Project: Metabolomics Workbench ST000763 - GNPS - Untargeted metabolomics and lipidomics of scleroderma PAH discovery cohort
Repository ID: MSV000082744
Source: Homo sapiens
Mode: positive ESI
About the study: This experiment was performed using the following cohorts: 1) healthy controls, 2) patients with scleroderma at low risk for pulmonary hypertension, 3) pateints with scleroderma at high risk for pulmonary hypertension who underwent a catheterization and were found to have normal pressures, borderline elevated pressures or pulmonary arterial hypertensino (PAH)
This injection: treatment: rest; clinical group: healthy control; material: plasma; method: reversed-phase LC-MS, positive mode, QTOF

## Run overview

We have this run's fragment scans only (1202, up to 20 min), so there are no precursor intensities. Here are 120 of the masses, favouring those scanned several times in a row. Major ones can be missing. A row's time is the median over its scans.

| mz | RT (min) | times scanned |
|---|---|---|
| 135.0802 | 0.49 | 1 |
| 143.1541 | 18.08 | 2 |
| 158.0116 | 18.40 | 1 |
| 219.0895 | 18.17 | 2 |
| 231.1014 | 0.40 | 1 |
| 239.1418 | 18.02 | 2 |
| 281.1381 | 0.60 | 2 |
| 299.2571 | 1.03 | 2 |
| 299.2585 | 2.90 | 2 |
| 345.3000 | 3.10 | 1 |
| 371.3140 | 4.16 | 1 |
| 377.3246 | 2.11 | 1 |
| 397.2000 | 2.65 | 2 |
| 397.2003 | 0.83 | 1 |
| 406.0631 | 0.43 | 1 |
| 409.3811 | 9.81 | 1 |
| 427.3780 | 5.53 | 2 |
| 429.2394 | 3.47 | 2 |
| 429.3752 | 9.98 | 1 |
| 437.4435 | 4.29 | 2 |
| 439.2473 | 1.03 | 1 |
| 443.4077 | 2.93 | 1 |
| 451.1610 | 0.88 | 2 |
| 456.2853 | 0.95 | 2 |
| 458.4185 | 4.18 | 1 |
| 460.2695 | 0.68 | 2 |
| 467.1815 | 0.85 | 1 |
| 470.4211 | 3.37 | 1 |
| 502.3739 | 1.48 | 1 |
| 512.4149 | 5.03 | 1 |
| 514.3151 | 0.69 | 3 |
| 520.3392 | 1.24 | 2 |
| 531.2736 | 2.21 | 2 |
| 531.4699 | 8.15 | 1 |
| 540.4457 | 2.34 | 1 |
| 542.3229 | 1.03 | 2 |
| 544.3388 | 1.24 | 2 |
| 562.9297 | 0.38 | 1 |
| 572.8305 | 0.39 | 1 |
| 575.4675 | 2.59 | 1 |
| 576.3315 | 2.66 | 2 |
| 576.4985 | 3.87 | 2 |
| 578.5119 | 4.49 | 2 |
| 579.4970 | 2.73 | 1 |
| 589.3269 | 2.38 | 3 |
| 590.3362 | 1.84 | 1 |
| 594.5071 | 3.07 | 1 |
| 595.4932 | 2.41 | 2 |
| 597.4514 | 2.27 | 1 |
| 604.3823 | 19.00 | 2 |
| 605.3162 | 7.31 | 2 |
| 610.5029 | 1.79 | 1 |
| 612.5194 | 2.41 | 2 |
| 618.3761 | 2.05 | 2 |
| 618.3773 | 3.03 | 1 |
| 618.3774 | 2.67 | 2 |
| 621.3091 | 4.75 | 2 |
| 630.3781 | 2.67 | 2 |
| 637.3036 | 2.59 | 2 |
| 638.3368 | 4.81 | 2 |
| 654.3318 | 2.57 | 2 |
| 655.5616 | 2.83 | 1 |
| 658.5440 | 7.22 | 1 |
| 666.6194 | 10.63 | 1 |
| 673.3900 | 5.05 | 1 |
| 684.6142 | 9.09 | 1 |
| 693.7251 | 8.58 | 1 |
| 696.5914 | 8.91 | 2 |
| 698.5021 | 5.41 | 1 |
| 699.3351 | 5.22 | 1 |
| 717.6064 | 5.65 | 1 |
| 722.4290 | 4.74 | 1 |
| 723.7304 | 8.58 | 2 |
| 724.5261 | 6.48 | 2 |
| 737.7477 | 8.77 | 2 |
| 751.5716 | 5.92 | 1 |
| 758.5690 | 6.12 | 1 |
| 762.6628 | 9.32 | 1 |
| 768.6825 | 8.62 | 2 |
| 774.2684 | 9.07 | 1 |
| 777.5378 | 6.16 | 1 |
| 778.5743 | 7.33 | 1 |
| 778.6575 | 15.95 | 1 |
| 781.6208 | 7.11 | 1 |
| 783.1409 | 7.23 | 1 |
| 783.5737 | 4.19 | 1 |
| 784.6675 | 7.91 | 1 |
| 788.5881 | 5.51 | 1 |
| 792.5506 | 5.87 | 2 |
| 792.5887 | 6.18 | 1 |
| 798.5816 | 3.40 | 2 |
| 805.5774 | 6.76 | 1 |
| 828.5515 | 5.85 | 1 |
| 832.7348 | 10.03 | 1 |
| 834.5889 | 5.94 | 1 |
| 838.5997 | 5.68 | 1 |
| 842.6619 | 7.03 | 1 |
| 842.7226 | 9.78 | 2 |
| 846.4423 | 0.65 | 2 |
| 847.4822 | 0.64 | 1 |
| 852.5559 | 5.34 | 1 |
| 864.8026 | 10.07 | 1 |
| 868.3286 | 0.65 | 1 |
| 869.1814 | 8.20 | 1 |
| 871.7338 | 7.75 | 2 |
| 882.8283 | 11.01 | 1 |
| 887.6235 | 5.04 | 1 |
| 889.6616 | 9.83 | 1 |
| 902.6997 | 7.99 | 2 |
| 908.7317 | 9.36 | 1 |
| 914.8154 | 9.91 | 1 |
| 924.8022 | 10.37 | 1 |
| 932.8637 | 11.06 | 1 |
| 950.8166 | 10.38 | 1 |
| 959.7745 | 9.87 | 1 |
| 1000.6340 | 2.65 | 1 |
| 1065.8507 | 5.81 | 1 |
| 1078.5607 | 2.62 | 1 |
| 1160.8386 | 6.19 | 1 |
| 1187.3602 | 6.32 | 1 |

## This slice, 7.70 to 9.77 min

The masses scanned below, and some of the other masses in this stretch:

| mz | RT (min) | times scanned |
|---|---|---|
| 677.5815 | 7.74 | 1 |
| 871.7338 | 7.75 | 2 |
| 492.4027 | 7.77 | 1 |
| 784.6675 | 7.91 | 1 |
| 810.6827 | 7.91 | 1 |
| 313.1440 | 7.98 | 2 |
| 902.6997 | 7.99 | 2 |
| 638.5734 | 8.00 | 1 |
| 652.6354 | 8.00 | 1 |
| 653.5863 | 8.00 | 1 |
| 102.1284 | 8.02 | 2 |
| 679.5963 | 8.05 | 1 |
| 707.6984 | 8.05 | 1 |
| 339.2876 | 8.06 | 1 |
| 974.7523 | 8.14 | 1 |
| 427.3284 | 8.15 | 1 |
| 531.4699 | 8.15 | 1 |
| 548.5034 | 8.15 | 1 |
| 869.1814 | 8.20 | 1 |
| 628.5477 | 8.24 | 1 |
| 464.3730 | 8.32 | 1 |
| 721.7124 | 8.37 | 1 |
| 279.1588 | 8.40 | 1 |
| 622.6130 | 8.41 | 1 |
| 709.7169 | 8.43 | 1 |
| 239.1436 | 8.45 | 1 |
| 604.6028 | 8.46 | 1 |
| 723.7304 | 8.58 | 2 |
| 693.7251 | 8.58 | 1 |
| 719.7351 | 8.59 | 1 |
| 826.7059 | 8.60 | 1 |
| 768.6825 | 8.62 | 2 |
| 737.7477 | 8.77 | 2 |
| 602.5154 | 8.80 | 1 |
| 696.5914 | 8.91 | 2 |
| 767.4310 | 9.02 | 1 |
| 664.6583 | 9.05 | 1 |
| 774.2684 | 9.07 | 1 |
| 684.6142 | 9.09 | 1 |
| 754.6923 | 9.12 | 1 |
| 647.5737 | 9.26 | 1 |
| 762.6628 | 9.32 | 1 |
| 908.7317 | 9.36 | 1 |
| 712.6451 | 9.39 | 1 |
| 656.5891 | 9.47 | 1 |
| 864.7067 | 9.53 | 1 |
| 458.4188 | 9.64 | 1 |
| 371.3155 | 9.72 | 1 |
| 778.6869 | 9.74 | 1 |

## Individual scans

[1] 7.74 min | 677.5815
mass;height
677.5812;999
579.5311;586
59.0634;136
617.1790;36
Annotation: Formula candidates: C41H77N2O5+ 0.11.

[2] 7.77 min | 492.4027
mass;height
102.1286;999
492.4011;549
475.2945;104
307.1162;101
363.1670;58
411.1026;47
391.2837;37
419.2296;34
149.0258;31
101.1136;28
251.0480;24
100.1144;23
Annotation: Formula candidates: C30H54NO4+ 0.24. Small ions: 102.1286 C6H16N+.

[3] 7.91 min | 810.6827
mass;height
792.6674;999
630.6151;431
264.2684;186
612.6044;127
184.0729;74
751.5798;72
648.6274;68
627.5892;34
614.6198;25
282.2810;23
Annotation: A weak lead: HexCer 42:2;O2, C48H91NO8, [M+H]+.
Assigned peaks: m/z 792.6674 C48H90NO7+ (loss of H2O) | m/z 648.6274 C42H82NO3+ | m/z 630.6151 C42H80NO2+ | m/z 264.2684 C18H34N+

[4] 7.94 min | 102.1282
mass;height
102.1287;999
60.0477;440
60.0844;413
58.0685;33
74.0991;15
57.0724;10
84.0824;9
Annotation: Best ion formula, uncertain: C6H16N+.

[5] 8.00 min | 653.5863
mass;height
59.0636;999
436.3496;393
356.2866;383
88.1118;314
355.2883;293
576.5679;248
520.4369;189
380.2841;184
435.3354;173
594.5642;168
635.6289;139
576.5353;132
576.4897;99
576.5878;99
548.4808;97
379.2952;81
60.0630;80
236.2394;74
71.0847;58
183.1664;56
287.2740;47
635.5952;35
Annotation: Best ion formula, uncertain: C39H77N2O5+. A better scan would help confirm this.

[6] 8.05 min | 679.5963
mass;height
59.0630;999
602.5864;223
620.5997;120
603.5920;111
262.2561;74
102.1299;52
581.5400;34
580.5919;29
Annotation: Best ion formula, uncertain: C41H79N2O5+. This ion alone may not settle the call.

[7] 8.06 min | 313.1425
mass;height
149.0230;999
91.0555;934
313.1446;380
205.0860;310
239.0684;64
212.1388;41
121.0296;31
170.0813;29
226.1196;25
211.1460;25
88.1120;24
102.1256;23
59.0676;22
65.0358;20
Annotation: Likely Benzyl butyl phthalate, CCCCOC(=O)c1ccccc1C(=O)OCc1ccccc1 or a close isomer (C19H20O4, [M+H]+). Likely class: Benzene and substituted derivatives. A better scan would help confirm this.
Assigned peaks: m/z 313.1446 precursor | m/z 205.0860 C12H13O3+ | m/z 149.0230 C8H5O3+

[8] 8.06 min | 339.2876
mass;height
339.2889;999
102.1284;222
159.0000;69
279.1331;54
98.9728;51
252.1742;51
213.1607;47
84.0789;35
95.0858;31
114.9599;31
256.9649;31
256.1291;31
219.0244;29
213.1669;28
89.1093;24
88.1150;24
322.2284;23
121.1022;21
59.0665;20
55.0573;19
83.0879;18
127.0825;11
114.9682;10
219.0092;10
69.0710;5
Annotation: Small ions: 121.1022 C9H13+, 102.1284 C6H16N+, 95.0858 C7H11+.

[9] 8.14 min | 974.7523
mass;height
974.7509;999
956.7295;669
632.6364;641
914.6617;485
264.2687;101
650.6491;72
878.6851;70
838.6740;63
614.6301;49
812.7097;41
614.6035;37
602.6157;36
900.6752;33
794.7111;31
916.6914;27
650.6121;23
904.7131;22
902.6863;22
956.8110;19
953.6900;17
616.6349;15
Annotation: Best ion formula, uncertain: C54H104NO13+.

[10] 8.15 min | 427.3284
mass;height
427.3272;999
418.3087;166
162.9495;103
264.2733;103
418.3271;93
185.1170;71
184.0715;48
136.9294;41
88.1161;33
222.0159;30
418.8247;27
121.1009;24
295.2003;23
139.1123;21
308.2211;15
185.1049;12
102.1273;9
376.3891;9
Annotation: Small ions: 139.1123 C9H15O+, 121.1009 C9H13+, 102.1273 C6H16N+.

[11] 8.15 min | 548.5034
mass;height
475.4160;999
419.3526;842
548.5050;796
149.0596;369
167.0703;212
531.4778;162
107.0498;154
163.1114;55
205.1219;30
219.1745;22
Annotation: Likely Irganox 1076, CCCCCCCCCCCCCCCCCCOC(=O)CCc1cc(C(C)(C)C)c(O)c(C(C)(C)C)c1 or a close isomer (C35H62O3, [M+NH4]+). Likely class: Fatty Acyls.
Assigned peaks: m/z 548.5050 precursor | m/z 531.4778 C35H63O3+ (loss of NH3) | m/z 475.4160 C31H55O3+ (loss of C4H11N) | m/z 419.3526 C27H47O3+ | m/z 167.0703 C9H11O3+ | m/z 163.1114 C11H15O+ | m/z 149.0596 C9H9O2+ | m/z 107.0498 C7H7O+
Chance of each structure for C35H62O3 [M+NH4]+: Irganox 1076, CCCCCCCCCCCCCCCCCCOC(=O)CCc1cc(C(C)(C)C)c(O)c(C(C)(C)C)c1 (0.39) | octadecyl 3-(2,3-ditert-butyl-4-hydroxyphenyl)propanoate, CCCCCCCCCCCCCCCCCCOC(=O)CCc1ccc(O)c(C(C)(C)C)c1C(C)(C)C (0.03) | something else (0.58)

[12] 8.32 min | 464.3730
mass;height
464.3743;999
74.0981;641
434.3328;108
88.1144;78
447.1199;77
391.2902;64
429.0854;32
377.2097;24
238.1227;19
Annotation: Best ion formula, uncertain: C28H50NO4+. A better scan would help confirm this.

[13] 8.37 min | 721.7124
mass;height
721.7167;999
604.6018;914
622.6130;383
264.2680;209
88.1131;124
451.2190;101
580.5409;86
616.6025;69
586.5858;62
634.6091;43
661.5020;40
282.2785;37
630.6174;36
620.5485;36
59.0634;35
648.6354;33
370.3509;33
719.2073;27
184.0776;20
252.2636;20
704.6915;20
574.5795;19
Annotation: Formula candidates: C46H93N2O3+ 0.09. Small ions: 88.1131 C5H14N+.

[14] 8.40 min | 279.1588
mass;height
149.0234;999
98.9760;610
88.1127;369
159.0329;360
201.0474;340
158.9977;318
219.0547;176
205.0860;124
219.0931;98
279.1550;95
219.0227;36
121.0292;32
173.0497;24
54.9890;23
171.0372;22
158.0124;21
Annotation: Likely calcium adduct ion: CaC10H27N2O4+.

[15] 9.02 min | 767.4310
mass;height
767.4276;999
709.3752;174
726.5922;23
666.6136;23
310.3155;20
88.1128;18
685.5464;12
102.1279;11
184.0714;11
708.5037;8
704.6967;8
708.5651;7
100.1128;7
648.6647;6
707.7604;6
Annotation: Small ions: 102.1279 C6H16N+, 88.1128 C5H14N+.

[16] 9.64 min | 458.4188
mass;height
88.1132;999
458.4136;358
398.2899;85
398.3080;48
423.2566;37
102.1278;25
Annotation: Formula candidates: C27H56NO4+ 0.70. Small ions: 88.1132 C5H14N+.

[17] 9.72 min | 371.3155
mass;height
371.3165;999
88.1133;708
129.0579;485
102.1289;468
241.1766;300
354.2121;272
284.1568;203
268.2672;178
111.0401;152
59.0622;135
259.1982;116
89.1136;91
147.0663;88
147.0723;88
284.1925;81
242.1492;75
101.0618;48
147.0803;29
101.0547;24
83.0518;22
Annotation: Best ion formula, uncertain: C22H43O4+. The call may need more than this one scan.

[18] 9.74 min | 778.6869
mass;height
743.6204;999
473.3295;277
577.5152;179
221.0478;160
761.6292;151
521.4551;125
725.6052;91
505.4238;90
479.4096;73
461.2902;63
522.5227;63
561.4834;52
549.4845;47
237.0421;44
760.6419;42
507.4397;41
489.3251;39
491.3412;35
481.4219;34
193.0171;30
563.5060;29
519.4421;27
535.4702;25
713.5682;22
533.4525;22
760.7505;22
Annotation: Composition C48H92NO6+; not identified further.

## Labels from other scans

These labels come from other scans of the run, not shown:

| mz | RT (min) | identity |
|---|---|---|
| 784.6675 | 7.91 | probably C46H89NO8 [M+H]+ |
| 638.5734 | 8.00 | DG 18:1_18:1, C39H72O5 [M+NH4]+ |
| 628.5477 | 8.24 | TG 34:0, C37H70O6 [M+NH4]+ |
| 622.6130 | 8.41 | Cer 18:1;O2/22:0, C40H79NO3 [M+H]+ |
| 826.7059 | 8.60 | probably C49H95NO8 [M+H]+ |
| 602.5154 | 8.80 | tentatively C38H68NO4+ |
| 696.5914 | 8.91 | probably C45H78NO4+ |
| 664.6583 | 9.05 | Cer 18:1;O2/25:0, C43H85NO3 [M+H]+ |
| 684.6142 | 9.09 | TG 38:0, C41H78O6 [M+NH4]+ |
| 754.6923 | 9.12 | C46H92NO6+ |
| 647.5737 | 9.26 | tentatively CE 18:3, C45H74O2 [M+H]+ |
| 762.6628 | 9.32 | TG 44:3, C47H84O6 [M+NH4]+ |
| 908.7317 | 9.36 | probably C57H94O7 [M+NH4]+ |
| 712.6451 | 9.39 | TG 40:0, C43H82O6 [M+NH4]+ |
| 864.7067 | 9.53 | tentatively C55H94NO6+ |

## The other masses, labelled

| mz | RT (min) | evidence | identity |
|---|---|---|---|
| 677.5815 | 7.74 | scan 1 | unknown |
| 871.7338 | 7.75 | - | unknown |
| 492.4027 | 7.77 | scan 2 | unknown |
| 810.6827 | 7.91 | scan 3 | tentatively HexCer 42:2;O2, C48H91NO8 [M+H]+ |
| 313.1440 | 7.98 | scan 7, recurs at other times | likely Benzyl butyl phthalate or an isomer, C19H20O4 [M+H]+, usually a lab contaminant (perhaps background, or a peak's tail) |
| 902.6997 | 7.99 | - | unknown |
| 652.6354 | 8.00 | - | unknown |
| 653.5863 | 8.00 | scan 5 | tentatively C39H77N2O5+ |
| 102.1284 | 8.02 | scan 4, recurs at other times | tentatively C6H16N+ (perhaps background, or a peak's tail) |
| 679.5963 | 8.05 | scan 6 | tentatively C41H79N2O5+ |
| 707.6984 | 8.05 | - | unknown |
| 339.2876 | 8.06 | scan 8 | unknown |
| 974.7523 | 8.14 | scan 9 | tentatively C54H104NO13+ |
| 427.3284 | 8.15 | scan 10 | unknown |
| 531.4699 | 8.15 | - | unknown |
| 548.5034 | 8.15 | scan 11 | likely Irganox 1076 or an isomer, C35H62O3 [M+NH4]+, usually a lab contaminant |
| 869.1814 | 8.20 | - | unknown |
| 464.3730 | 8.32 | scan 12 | tentatively C28H50NO4+ |
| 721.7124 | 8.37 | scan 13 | unknown |
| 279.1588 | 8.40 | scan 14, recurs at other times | probably a calcium adduct ion (perhaps background, or a peak's tail) |
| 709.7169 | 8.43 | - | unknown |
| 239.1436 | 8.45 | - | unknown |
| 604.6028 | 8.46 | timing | probably [M+H-H2O]+ of the molecule that gives 622.6130 (Cer 18:1;O2/22:0) |
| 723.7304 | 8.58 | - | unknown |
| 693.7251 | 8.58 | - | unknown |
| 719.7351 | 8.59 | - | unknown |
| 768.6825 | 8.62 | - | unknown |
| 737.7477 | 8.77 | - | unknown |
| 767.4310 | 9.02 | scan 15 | unknown |
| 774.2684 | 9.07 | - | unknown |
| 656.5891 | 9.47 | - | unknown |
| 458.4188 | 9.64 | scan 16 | unknown |
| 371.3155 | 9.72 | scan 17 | tentatively C22H43O4+ |
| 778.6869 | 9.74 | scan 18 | probably C48H92NO6+ |

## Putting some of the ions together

- At 8.41 min, 2 masses probably come from one molecule, Cer 18:1;O2/22:0 (C40H79NO3): 622.6130 [M+H]+ and 604.6028 [M+H-H2O]+.